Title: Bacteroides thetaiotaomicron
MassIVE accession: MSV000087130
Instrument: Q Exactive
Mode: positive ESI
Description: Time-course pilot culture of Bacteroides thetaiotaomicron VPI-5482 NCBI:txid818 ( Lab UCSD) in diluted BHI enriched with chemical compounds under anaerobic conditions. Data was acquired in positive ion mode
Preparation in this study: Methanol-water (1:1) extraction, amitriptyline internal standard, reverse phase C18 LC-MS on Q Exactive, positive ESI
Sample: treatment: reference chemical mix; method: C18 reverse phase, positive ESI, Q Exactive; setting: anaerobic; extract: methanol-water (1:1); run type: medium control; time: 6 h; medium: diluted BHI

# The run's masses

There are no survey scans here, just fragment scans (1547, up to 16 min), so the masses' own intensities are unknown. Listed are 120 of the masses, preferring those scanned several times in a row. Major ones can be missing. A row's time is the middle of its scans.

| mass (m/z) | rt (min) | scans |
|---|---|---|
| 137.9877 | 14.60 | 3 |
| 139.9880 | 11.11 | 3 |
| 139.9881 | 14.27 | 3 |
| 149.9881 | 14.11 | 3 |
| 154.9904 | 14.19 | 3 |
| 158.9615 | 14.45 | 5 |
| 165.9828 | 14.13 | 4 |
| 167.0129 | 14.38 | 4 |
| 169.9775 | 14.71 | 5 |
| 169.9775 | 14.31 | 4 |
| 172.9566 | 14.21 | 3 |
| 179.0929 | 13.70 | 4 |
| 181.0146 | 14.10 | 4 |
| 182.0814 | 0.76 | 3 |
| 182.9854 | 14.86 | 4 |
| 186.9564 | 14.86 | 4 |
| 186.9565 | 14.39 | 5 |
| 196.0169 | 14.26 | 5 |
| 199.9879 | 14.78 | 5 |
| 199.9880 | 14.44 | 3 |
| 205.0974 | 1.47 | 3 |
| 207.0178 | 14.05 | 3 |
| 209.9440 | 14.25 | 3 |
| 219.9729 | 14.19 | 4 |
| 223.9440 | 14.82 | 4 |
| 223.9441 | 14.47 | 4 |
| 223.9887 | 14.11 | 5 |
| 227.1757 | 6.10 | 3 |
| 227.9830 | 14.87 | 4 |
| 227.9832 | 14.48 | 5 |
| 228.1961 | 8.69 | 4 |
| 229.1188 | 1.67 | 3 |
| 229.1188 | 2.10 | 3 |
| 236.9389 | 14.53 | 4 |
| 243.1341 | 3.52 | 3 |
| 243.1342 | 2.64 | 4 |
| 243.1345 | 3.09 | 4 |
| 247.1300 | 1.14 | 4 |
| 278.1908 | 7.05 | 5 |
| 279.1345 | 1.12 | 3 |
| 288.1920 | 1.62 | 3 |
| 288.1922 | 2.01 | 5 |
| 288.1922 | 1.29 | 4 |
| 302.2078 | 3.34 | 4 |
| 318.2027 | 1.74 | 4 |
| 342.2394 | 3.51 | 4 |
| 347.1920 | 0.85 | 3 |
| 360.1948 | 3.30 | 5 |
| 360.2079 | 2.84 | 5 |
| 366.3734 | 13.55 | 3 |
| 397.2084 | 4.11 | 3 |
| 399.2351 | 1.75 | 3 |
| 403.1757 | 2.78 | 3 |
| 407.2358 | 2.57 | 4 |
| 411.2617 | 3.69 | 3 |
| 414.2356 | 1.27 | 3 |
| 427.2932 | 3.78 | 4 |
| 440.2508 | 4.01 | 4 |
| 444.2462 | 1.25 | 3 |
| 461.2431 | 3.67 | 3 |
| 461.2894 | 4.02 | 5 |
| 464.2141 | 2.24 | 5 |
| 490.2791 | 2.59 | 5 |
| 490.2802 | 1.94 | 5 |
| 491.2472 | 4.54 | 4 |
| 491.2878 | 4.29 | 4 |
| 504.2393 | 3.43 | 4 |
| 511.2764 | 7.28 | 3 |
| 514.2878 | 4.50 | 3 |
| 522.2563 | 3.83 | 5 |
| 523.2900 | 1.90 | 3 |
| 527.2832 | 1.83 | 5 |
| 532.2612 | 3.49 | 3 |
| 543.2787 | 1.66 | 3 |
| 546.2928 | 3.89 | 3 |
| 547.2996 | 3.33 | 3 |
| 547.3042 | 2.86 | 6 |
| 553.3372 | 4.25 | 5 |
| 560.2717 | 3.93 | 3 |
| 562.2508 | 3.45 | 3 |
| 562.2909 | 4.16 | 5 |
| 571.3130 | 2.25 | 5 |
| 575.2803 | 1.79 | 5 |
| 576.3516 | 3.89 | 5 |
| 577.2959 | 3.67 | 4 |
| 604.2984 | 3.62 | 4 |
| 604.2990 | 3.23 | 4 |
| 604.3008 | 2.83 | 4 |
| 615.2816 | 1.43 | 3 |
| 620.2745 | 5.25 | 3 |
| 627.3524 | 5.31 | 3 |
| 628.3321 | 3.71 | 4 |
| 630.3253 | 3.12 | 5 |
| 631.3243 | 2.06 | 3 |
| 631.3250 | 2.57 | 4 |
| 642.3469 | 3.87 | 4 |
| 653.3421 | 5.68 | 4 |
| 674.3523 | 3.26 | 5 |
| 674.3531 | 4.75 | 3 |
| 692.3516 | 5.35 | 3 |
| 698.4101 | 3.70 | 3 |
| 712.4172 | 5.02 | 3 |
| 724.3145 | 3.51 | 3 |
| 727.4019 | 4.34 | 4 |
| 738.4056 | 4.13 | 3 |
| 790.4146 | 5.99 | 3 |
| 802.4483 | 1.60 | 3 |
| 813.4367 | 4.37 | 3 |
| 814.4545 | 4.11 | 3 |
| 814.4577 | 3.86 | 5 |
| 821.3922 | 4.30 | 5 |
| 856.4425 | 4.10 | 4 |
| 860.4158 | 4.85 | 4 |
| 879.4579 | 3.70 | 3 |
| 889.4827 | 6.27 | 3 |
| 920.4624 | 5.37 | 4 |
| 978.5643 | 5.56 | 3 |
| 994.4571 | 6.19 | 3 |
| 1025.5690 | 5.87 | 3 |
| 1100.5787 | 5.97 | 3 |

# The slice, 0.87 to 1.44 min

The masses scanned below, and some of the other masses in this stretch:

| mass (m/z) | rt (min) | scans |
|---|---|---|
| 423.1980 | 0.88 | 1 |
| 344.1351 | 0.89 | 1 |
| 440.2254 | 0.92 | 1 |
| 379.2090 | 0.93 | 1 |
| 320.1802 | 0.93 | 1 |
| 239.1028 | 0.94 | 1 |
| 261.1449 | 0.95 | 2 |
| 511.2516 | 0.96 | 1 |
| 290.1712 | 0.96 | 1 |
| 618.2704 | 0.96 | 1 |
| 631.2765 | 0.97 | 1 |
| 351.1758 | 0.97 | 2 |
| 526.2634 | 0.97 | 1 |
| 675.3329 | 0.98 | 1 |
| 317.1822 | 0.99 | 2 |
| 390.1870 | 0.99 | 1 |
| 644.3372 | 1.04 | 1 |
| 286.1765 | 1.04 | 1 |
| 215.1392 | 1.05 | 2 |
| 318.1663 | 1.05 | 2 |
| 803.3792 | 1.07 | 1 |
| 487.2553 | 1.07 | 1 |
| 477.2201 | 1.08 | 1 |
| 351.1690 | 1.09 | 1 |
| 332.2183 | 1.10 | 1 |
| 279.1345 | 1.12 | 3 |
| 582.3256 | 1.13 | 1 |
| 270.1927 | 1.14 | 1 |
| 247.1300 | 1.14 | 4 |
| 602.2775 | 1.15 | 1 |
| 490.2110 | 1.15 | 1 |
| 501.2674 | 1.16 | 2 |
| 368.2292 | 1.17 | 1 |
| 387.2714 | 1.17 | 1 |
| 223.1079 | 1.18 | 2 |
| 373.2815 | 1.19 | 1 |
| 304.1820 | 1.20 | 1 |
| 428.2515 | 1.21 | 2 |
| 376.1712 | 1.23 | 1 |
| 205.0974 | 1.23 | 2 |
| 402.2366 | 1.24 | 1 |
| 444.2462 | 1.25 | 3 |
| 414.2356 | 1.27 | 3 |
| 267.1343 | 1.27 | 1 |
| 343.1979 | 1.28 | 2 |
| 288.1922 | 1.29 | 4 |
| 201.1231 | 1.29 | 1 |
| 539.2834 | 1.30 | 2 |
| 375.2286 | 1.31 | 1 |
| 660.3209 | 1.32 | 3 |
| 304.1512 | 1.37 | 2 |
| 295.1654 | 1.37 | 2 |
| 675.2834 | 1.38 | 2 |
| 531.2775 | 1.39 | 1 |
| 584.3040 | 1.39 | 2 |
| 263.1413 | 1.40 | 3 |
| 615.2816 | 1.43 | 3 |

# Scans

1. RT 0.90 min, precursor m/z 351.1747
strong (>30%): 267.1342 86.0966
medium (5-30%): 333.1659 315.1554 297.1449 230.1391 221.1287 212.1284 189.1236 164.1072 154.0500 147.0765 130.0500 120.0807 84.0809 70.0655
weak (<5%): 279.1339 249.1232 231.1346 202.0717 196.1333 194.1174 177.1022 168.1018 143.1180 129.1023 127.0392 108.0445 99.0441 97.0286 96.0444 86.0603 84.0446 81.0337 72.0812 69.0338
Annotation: Best ion formula, uncertain: C13H24N6NaO4+. Another ion of the same compound would help confirm this.
Peak assignments: 333.1659 = C13H22N6NaO3+ loss of H2O; 189.1236 = C8H17N2O3+; 164.1072 = C10H14NO+; 154.0500 = C7H8NO3+; 147.0765 = C5H11N2O3+; 130.0500 = C5H8NO3+; 129.1023 = C6H13N2O+; 120.0807 = C8H10N+; 86.0966 = C5H12N+; 86.0603 = C4H8NO+; 84.0809 = C5H10N+; 81.0337 = C5H5O+; 70.0655 = C4H8N+

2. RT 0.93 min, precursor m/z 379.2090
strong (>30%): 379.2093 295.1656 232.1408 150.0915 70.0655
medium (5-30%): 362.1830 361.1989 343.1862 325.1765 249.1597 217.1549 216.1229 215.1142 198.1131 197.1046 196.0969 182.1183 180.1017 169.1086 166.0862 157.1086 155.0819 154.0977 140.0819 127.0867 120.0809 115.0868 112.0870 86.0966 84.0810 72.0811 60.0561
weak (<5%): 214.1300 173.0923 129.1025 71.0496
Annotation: Likely Arg-Gly-Phe, NC(N)=NCCCC(N)C(=O)NCC(=O)NC(Cc1ccccc1)C(=O)O or a close isomer (C17H26N6O4, [M+H]+). Likely class: Polypeptides.
Peak assignments: 379.2093 = precursor; 362.1830 = C17H24N5O4+ loss of NH3; 361.1989 = C17H25N6O3+ loss of H2O; 325.1765 = C17H21N6O+ loss of 3 H2O; 295.1656 = C15H23N2O4+ loss of C2H4N4; 249.1597 = C14H21N2O2+; 232.1408 = C8H18N5O3+; 217.1549 = C10H21N2O3+; 216.1229 = C10H18NO4+; 215.1142 = C8H15N4O3+; 214.1300 = C8H16N5O2+; 198.1131 = C10H16NO3+; 196.0969 = C10H14NO3+; 182.1183 = C10H16NO2+; 180.1017 = C10H14NO2+; 173.0923 = C7H13N2O3+; 169.1086 = C7H13N4O+; 166.0862 = C9H12NO2+; 157.1086 = C6H13N4O+; 155.0819 = C7H11N2O2+; 154.0977 = C7H12N3O+; 150.0915 = C9H12NO+; 140.0819 = C6H10N3O+; 129.1025 = C6H13N2O+; 127.0867 = C6H11N2O+; 120.0809 = C8H10N+; 115.0868 = C5H11N2O+; 112.0870 = C5H10N3+; 86.0966 = C5H12N+; 84.0810 = C5H10N+; 72.0811 = C4H10N+; 71.0496 = C4H7O+; 70.0655 = C4H8N+

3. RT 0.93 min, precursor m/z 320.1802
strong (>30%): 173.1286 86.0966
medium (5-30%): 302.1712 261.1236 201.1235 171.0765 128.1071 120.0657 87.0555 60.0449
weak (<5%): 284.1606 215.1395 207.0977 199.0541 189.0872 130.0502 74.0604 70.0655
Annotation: Low-mass fragments fit 173.1286 C8H17N2O2+, 171.0765 C7H11N2O3+, 128.1071 C7H14NO+, 120.0657 C4H10NO3+, 87.0555 C3H7N2O+, 86.0966 C5H12N+, 60.0449 C2H6NO+.

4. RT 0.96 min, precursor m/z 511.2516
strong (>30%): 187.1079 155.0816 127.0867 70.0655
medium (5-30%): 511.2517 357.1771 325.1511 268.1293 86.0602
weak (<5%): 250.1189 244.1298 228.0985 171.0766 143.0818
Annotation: [M+H]+ of C22H34N6O8; a weak lead is CC(NC(=O)C1CCCN1C(=O)CNC(=O)C1CC(O)CN1C(=O)C1CCCN1C(=O)CN)C(=O)O or something close to it. Likely class: Polypeptides.
Peak assignments: 511.2517 = precursor; 357.1771 = C15H25N4O6+; 325.1511 = C14H21N4O5+; 268.1293 = C12H18N3O4+; 250.1189 = C12H16N3O3+; 187.1079 = C8H15N2O3+; 171.0766 = C7H11N2O3+; 155.0816 = C7H11N2O2+; 127.0867 = C6H11N2O+; 86.0602 = C4H8NO+; 70.0655 = C4H8N+

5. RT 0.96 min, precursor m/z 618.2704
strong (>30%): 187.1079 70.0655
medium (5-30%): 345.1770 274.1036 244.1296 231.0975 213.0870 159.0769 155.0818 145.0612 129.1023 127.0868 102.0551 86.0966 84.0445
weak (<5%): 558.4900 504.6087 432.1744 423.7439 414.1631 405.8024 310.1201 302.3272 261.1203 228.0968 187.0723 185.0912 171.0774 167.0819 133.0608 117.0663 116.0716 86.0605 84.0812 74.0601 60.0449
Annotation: Best ion formula, uncertain: C24H40N7O12+.
Peak assignments: 274.1036 = C10H16N3O6+; 244.1296 = C10H18N3O4+; 231.0975 = C9H15N2O5+; 213.0870 = C9H13N2O4+; 187.1079 = C8H15N2O3+; 159.0769 = C6H11N2O3+; 155.0818 = C7H11N2O2+; 145.0612 = C5H9N2O3+; 129.1023 = C6H13N2O+; 127.0868 = C6H11N2O+; 102.0551 = C4H8NO2+; 86.0966 = C5H12N+; 84.0812 = C5H10N+; 84.0445 = C4H6NO+; 70.0655 = C4H8N+

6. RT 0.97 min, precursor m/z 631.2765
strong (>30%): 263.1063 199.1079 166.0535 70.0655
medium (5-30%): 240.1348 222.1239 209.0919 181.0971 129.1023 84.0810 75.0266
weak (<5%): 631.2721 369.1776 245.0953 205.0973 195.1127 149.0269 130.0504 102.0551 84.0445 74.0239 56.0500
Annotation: Composition C26H43N6O10S+; not identified further.
Peak assignments: 631.2721 = precursor; 240.1348 = C11H18N3O3+; 222.1239 = C11H16N3O2+; 209.0919 = C10H13N2O3+; 199.1079 = C9H15N2O3+; 181.0971 = C9H13N2O2+; 166.0535 = C5H12NO3S+; 130.0504 = C5H8NO3+; 129.1023 = C6H13N2O+; 102.0551 = C4H8NO2+; 84.0810 = C5H10N+; 75.0266 = C3H7S+; 70.0655 = C4H8N+

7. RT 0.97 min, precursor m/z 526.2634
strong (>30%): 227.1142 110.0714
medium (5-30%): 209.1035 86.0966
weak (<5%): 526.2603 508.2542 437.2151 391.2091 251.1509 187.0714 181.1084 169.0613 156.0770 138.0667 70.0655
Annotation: Likely formula C22H35N7O8 ([M+H]+, ion C22H36N7O8+). Likely class: Polypeptides.
Chance of each structure for C22H35N7O8 [M+H]+: CCC(C)C(NC(=O)CNC(=O)C(N)CCC(=O)O)C(=O)NC(Cc1cnc[nH]1)C(=O)NC(C)C(=O)O (in silico): 14%; CC(C)CC(NC(=O)CNC(=O)C(N)CCC(=O)O)C(=O)NC(Cc1cnc[nH]1)C(=O)NC(C)C(=O)O: 8%; none of these: 78%
Peak assignments: 526.2603 = precursor; 227.1142 = C9H15N4O3+; 209.1035 = C9H13N4O2+; 156.0770 = C6H10N3O2+; 110.0714 = C5H8N3+; 86.0966 = C5H12N+

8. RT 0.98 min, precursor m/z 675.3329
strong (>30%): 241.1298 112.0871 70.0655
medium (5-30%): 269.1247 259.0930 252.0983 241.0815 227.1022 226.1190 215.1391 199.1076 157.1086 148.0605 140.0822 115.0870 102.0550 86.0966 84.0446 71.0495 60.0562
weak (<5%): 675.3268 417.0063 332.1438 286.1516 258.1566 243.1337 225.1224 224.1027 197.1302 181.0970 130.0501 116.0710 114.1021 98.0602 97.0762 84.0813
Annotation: [M+H]+ of C27H46N8O12; a weak lead is CC(C)CC(NC(=O)C(CCC(=O)O)NC(=O)C(N)CCCN=C(N)N)C(=O)NC(CCC(=O)O)C(=O)NC(CCC(=O)O)C(=O)O or something close to it. Likely class: Polypeptides.
Peak assignments: 675.3268 = precursor; 286.1516 = C11H20N5O4+; 269.1247 = C11H17N4O4+; 259.0930 = C10H15N2O6+; 258.1566 = C10H20N5O3+; 252.0983 = C11H14N3O4+; 241.1298 = C10H17N4O3+; 241.0815 = C10H13N2O5+; 227.1022 = C10H15N2O4+; 226.1190 = C10H16N3O3+; 215.1391 = C10H19N2O3+; 199.1076 = C9H15N2O3+; 157.1086 = C6H13N4O+; 148.0605 = C5H10NO4+; 140.0822 = C6H10N3O+; 130.0501 = C5H8NO3+; 115.0870 = C5H11N2O+; 112.0871 = C5H10N3+; 102.0550 = C4H8NO2+; 98.0602 = C5H8NO+; 86.0966 = C5H12N+; 84.0446 = C4H6NO+; 71.0495 = C4H7O+; 70.0655 = C4H8N+

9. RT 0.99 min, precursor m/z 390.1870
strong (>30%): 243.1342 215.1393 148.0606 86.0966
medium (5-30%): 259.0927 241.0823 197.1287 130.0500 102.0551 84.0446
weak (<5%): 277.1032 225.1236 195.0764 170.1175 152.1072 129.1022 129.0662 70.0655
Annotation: [M+H]+ of C16H27N3O8; a weak lead is Leu-Glu-Glu, CC(C)CC(N)C(=O)NC(CCC(=O)O)C(=O)NC(CCC(=O)O)C(=O)O or something close to it. Likely class: Polypeptides.
Chance of each structure for C16H27N3O8 [M+H]+: Leu-Glu-Glu, CC(C)CC(N)C(=O)NC(CCC(=O)O)C(=O)NC(CCC(=O)O)C(=O)O: 40%; Ile-Glu-Glu, CCC(C)C(N)C(=O)NC(CCC(=O)O)C(=O)NC(CCC(=O)O)C(=O)O: 6%; none of these: 54%
Peak assignments: 259.0927 = C10H15N2O6+; 243.1342 = C11H19N2O4+; 241.0823 = C10H13N2O5+; 215.1393 = C10H19N2O3+; 197.1287 = C10H17N2O2+; 148.0606 = C5H10NO4+; 130.0500 = C5H8NO3+; 102.0551 = C4H8NO2+; 86.0966 = C5H12N+; 84.0446 = C4H6NO+

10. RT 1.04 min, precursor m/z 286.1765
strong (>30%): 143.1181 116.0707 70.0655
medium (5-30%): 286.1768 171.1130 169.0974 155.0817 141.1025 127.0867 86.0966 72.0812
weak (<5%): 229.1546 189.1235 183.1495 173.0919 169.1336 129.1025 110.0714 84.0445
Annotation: [M+H]+ of C13H23N3O4; a weak lead is Ala-Val-Pro, CC(N)C(=O)NC(C(=O)N1CCCC1C(=O)O)C(C)C or something close to it.
Peak assignments: 286.1768 = precursor; 171.1130 = C8H15N2O2+; 169.1336 = C9H17N2O+; 169.0974 = C8H13N2O2+; 155.0817 = C7H11N2O2+; 143.1181 = C7H15N2O+; 141.1025 = C7H13N2O+; 127.0867 = C6H11N2O+; 116.0707 = C5H10NO2+; 86.0966 = C5H12N+; 72.0812 = C4H10N+; 70.0655 = C4H8N+

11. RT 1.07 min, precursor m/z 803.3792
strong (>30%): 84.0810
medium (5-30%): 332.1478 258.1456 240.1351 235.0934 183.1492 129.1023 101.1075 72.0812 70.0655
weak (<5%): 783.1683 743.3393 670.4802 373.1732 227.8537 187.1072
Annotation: Likely formula C33H54N8O15 ([M+H]+, ion C33H55N8O15+).
Chance of each structure for C33H54N8O15 [M+H]+: CC(C)C(NC(=O)C(CC(=O)O)NC(=O)C(CCC(=O)O)NC(=O)C(N)CCCCN)C(=O)N1CCCC1C(=O)NC(CO)C(=O)NC(CCC(=O)O)C(=O)O (in silico): 20%; none of these: 80%
Peak assignments: 332.1478 = C14H18N7O3+; 240.1351 = C11H18N3O3+; 183.1492 = C10H19N2O+; 129.1023 = C6H13N2O+; 101.1075 = C5H13N2+; 84.0810 = C5H10N+; 72.0812 = C4H10N+; 70.0655 = C4H8N+

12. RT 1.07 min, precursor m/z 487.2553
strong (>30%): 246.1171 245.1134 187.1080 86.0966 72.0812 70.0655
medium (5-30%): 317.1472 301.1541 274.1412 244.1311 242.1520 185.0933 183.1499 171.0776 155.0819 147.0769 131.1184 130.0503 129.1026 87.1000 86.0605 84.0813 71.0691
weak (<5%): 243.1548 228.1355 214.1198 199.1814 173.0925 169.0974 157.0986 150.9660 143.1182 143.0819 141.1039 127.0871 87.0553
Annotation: Best ion formula, uncertain: C25H35N4O6+. The call may need more than this one scan.
Peak assignments: 301.1541 = C17H21N2O3+; 245.1134 = C10H17N2O5+; 199.1814 = C11H23N2O+; 187.1080 = C8H15N2O3+; 183.1499 = C10H19N2O+; 173.0925 = C7H13N2O3+; 171.0776 = C7H11N2O3+; 169.0974 = C8H13N2O2+; 155.0819 = C7H11N2O2+; 147.0769 = C5H11N2O3+; 143.1182 = C7H15N2O+; 143.0819 = C6H11N2O2+; 131.1184 = C6H15N2O+; 130.0503 = C5H8NO3+; 129.1026 = C6H13N2O+; 127.0871 = C6H11N2O+; 87.0553 = C3H7N2O+; 86.0966 = C5H12N+; 86.0605 = C4H8NO+; 84.0813 = C5H10N+; 72.0812 = C4H10N+; 70.0655 = C4H8N+

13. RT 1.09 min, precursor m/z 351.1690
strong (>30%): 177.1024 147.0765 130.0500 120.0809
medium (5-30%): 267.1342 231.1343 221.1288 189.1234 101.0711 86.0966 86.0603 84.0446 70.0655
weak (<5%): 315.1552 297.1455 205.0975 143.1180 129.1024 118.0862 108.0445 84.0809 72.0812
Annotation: Low-mass fragments fit 147.0765 C5H11N2O3+, 130.0500 C5H8NO3+, 120.0809 C8H10N+, 101.0711 C4H9N2O+, 86.0966 C5H12N+, 86.0603 C4H8NO+, 84.0446 C4H6NO+, 70.0655 C4H8N+.

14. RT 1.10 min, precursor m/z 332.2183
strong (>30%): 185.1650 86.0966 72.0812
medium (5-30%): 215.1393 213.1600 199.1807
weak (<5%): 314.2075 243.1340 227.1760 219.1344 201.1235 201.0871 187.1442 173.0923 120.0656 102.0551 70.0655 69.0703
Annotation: Likely formula C15H29N3O5 ([M+H]+, ion C15H30N3O5+). Likely class: Polypeptides.
Chance of each structure for C15H29N3O5 [M+H]+: Ile-Ile-Ser, CCC(C)C(N)C(=O)NC(C(=O)NC(CO)C(=O)O)C(C)CC: 9%; Ile-Leu-Ser, CCC(C)C(N)C(=O)NC(CC(C)C)C(=O)NC(CO)C(=O)O: 8%; Leu-Ile-Ser, CCC(C)C(NC(=O)C(N)CC(C)C)C(=O)NC(CO)C(=O)O: 7%; Leu-Leu-Ser, CC(C)CC(N)C(=O)NC(CC(C)C)C(=O)NC(CO)C(=O)O: 5%; none of these: 71%
Peak assignments: 215.1393 = C10H19N2O3+; 213.1600 = C11H21N2O2+; 201.0871 = C8H13N2O4+; 199.1807 = C11H23N2O+; 185.1650 = C10H21N2O+; 86.0966 = C5H12N+; 72.0812 = C4H10N+

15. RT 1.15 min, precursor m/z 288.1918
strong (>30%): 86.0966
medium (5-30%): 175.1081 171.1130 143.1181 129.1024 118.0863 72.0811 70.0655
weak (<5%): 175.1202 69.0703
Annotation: [M+H]+ of C13H25N3O4; a weak lead is Ile-Gly-Val, CCC(C)C(N)C(=O)NCC(=O)NC(C(=O)O)C(C)C or something close to it. Likely class: Polypeptides.
Peak assignments: 175.1081 = C7H15N2O3+; 171.1130 = C8H15N2O2+; 143.1181 = C7H15N2O+; 129.1024 = C6H13N2O+; 118.0863 = C5H12NO2+; 86.0966 = C5H12N+; 72.0811 = C4H10N+; 70.0655 = C4H8N+; 69.0703 = C5H9+

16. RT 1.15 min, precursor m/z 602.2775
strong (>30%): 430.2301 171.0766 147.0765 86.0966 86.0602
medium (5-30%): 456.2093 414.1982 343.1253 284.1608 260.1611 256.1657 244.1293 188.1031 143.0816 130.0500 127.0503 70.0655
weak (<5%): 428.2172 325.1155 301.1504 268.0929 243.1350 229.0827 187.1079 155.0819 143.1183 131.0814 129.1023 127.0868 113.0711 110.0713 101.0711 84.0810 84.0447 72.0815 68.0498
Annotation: Low-mass fragments fit 171.0766 C7H11N2O3+, 147.0765 C5H11N2O3+, 143.0816 C6H11N2O2+, 130.0500 C5H8NO3+, 127.0503 C5H7N2O2+, 86.0966 C5H12N+, 86.0602 C4H8NO+, 70.0655 C4H8N+. Tentative formulas, best first: C23H44N3O15+, score 0.11.

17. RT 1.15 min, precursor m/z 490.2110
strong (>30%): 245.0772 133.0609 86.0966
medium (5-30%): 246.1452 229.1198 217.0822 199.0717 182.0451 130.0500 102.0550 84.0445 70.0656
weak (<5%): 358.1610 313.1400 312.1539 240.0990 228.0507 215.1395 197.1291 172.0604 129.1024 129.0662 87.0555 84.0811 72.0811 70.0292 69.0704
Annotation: Reads as magnesium adduct ion (MgC18H34N4O10+).

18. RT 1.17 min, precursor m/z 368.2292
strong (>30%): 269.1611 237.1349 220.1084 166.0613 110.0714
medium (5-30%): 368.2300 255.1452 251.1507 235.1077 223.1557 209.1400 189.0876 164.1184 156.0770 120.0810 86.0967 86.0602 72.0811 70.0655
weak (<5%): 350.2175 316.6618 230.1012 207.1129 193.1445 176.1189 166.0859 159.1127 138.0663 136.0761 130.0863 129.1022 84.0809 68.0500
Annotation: [M+H]+ of C17H29N5O4; a weak lead is CC(C)CC(NC(=O)C(Cc1cnc[nH]1)NC(=O)C(N)C(C)C)C(=O)O or something close to it. Likely class: Polypeptides.
Chance of each structure for C17H29N5O4 [M+H]+: CCC(C)C(NC(=O)C(Cc1cnc[nH]1)NC(=O)C(N)C(C)C)C(=O)O: 12%; CC(C)CC(NC(=O)C(Cc1cnc[nH]1)NC(=O)C(N)C(C)C)C(=O)O: 12%; none of these: 76%
Peak assignments: 368.2300 = precursor; 269.1611 = C12H21N4O3+ loss of C5H9NO; 255.1452 = C11H19N4O3+; 251.1507 = C12H19N4O2+; 237.1349 = C11H17N4O2+; 235.1077 = C12H15N2O3+; 223.1557 = C11H19N4O+; 220.1084 = C11H14N3O2+; 209.1400 = C10H17N4O+; 189.0876 = C7H13N2O4+; 166.0613 = C7H8N3O2+; 164.1184 = C9H14N3+; 156.0770 = C6H10N3O2+; 138.0663 = C6H8N3O+; 120.0810 = C8H10N+; 110.0714 = C5H8N3+; 86.0967 = C5H12N+; 86.0602 = C4H8NO+; 72.0811 = C4H10N+; 70.0655 = C4H8N+

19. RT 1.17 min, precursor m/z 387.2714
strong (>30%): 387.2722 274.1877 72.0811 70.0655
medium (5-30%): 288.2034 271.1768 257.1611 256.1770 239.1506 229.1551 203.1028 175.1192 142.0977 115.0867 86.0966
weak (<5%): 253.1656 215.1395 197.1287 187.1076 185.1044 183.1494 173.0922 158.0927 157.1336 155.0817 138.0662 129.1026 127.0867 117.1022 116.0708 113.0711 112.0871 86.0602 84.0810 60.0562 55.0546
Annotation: Likely formula C17H34N6O4 ([M+H]+, ion C17H35N6O4+).
Chance of each structure for C17H34N6O4 [M+H]+: Val-Arg-Ile, CCC(C)C(NC(=O)C(CCCN=C(N)N)NC(=O)C(N)C(C)C)C(=O)O: 11%; Val-Arg-Leu, CC(C)CC(NC(=O)C(CCCN=C(N)N)NC(=O)C(N)C(C)C)C(=O)O: 6%; none of these: 83%
Peak assignments: 387.2722 = precursor; 288.2034 = C12H26N5O3+ loss of C5H9NO; 274.1877 = C11H24N5O3+; 271.1768 = C12H23N4O3+; 257.1611 = C11H21N4O3+; 256.1770 = C11H22N5O2+; 239.1506 = C11H19N4O2+; 229.1551 = C11H21N2O3+; 203.1028 = C8H15N2O4+; 175.1192 = C6H15N4O2+; 158.0927 = C6H12N3O2+; 142.0977 = C6H12N3O+; 115.0867 = C5H11N2O+; 113.0711 = C5H9N2O+; 112.0871 = C5H10N3+; 86.0966 = C5H12N+; 72.0811 = C4H10N+; 70.0655 = C4H8N+

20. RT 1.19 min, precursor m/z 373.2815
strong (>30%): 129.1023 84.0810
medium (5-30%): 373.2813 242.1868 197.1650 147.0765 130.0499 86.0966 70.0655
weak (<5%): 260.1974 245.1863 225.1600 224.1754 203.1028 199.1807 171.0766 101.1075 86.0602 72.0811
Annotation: [M+H]+ of C18H36N4O4; a weak lead is Lys-Ile-Leu, CCC(C)C(NC(=O)C(N)CCCCN)C(=O)NC(CC(C)C)C(=O)O or something close to it. Likely class: Polypeptides.
Peak assignments: 373.2813 = precursor; 242.1868 = C12H24N3O2+; 197.1650 = C11H21N2O+; 147.0765 = C5H11N2O3+; 130.0499 = C5H8NO3+; 129.1023 = C6H13N2O+; 101.1075 = C5H13N2+; 86.0966 = C5H12N+; 84.0810 = C5H10N+; 72.0811 = C4H10N+; 70.0655 = C4H8N+

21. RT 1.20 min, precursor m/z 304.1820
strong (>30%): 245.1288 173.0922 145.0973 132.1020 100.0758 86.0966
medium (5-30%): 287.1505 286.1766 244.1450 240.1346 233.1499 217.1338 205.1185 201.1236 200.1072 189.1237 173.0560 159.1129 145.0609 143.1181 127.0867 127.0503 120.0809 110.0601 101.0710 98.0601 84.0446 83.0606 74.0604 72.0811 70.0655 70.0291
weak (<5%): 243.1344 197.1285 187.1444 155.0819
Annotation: Low-mass fragments fit 159.1129 C7H15N2O2+, 145.0973 C6H13N2O2+, 143.1181 C7H15N2O+, 127.0867 C6H11N2O+, 127.0503 C5H7N2O2+, 120.0809 C8H10N+, 101.0710 C4H9N2O+, 100.0758 C5H10NO+, 98.0601 C5H8NO+, 86.0966 C5H12N+, 84.0446 C4H6NO+, 83.0606 C4H7N2+, 74.0604 C3H8NO+, 72.0811 C4H10N+, 70.0655 C4H8N+, 70.0291 C3H4NO+.

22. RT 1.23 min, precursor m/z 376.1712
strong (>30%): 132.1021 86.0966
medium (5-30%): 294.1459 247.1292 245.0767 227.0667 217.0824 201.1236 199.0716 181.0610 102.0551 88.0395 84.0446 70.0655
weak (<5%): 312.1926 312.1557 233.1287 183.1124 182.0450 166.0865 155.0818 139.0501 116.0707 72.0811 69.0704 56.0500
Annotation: [M+H]+ of C15H25N3O8; a weak lead is Glu-Asp-Ile, CCC(C)C(NC(=O)C(CC(=O)O)NC(=O)C(N)CCC(=O)O)C(=O)O or something close to it. Likely class: Polypeptides.
Chance of each structure for C15H25N3O8 [M+H]+: Glu-Asp-Ile, CCC(C)C(NC(=O)C(CC(=O)O)NC(=O)C(N)CCC(=O)O)C(=O)O: 28%; Glu-Asp-Leu, CC(C)CC(NC(=O)C(CC(=O)O)NC(=O)C(N)CCC(=O)O)C(=O)O: 5%; none of these: 67%
Peak assignments: 294.1459 = C14H20N3O4+; 247.1292 = C10H19N2O5+; 245.0767 = C9H13N2O6+; 233.1287 = C13H17N2O2+; 227.0667 = C9H11N2O5+; 217.0824 = C8H13N2O5+; 201.1236 = C9H17N2O3+; 199.0716 = C8H11N2O4+; 181.0610 = C8H9N2O3+; 155.0818 = C7H11N2O2+; 132.1021 = C6H14NO2+; 102.0551 = C4H8NO2+; 88.0395 = C3H6NO2+; 86.0966 = C5H12N+; 84.0446 = C4H6NO+; 72.0811 = C4H10N+; 70.0655 = C4H8N+

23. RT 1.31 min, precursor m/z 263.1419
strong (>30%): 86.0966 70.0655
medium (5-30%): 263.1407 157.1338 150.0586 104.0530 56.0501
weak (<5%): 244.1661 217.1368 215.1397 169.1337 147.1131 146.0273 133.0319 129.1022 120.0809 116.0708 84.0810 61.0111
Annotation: Likely formula C11H22N2O3S ([M+H]+, ion C11H23N2O3S+). Likely class: Carboxylic acids and derivatives.
Chance of each structure for C11H22N2O3S [M+H]+: Leu-met, CSCCC(NC(=O)C(N)CC(C)C)C(=O)O: 17%; H-Ile-Met-OH, CCC(C)C(N)C(=O)NC(CCSC)C(=O)O: 7%; none of these: 76%
Peak assignments: 263.1407 = precursor; 157.1338 = C8H17N2O+; 150.0586 = C5H12NO2S+; 104.0530 = C4H10NS+; 86.0966 = C5H12N+; 70.0655 = C4H8N+; 56.0501 = C3H6N+

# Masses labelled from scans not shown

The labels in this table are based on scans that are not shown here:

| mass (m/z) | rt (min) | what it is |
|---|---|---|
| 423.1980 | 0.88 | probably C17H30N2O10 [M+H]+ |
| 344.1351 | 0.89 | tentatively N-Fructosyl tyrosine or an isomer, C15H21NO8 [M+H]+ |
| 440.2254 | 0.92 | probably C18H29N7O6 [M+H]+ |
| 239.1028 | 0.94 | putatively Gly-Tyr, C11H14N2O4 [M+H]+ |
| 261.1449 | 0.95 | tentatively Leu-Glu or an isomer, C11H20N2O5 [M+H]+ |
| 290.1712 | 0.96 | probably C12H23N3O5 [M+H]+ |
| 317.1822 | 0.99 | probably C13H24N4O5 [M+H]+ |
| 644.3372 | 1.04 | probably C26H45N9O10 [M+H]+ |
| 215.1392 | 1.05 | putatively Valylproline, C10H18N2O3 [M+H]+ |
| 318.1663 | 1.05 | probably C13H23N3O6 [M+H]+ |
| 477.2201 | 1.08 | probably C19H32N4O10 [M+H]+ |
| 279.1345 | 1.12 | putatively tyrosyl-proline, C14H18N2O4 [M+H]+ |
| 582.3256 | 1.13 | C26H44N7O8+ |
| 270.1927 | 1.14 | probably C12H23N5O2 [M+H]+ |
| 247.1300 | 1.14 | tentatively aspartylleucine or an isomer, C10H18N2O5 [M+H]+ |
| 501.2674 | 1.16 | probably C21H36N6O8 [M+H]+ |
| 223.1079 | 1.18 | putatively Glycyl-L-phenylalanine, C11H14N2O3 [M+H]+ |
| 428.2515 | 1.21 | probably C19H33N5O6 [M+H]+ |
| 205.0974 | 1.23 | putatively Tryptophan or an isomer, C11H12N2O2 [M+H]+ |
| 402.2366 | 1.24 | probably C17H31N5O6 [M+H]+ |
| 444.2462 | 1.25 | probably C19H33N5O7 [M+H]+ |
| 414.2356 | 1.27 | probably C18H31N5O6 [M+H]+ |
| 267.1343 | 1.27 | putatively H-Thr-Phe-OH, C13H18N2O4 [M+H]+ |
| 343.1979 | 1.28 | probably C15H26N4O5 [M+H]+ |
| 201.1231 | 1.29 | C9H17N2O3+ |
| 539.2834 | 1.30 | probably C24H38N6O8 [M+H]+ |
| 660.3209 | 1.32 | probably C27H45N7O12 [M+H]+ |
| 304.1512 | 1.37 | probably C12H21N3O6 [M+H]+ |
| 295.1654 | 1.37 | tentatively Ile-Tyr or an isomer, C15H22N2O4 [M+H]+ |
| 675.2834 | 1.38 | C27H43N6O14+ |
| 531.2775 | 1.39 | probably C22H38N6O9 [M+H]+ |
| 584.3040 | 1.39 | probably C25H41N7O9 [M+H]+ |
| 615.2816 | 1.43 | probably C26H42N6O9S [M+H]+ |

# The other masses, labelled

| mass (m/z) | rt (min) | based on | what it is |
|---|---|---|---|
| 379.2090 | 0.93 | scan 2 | likely Arg-Gly-Phe or an isomer, C17H26N6O4 [M+H]+ |
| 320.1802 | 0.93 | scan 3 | no label |
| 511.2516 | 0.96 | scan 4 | tentatively CC(NC(=O)C1CCCN1C(=O)CNC(=O)C1CC(O)CN1C(=O)C1CCCN1C(=O)CN)C(=O)O or an isomer, C22H34N6O8 [M+H]+ |
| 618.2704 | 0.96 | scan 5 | tentatively C24H40N7O12+ |
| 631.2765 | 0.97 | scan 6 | C26H43N6O10S+ |
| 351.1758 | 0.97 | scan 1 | tentatively C13H24N6NaO4+ |
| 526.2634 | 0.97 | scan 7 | probably C22H35N7O8 [M+H]+ |
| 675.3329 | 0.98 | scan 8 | tentatively CC(C)CC(NC(=O)C(CCC(=O)O)NC(=O)C(N)CCCN=C(N)N)C(=O)NC(CCC(=O)O)C(=O)NC(CCC(=O)O)C(=O)O or an isomer, C27H46N8O12 [M+H]+ |
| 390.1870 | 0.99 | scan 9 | tentatively Leu-Glu-Glu or an isomer, C16H27N3O8 [M+H]+ |
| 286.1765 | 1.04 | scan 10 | tentatively Ala-Val-Pro or an isomer, C13H23N3O4 [M+H]+ |
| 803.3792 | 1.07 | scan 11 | probably C33H54N8O15 [M+H]+ |
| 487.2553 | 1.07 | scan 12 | tentatively C25H35N4O6+ |
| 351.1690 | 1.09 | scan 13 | no label |
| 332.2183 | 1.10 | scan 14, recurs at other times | probably C15H29N3O5 [M+H]+ (perhaps background, or a peak's tail) |
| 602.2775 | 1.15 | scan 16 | no label |
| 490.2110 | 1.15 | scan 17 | probably a magnesium adduct ion |
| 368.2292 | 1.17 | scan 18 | tentatively CC(C)CC(NC(=O)C(Cc1cnc[nH]1)NC(=O)C(N)C(C)C)C(=O)O or an isomer, C17H29N5O4 [M+H]+ |
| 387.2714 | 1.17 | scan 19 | probably C17H34N6O4 [M+H]+ |
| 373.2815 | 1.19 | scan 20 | tentatively Lys-Ile-Leu or an isomer, C18H36N4O4 [M+H]+ |
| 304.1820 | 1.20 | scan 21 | no label |
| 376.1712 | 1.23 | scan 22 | tentatively Glu-Asp-Ile or an isomer, C15H25N3O8 [M+H]+ |
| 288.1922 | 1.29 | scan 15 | tentatively Ile-Gly-Val or an isomer, C13H25N3O4 [M+H]+ |
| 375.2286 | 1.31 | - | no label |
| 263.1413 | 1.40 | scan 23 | probably C11H22N2O3S [M+H]+ |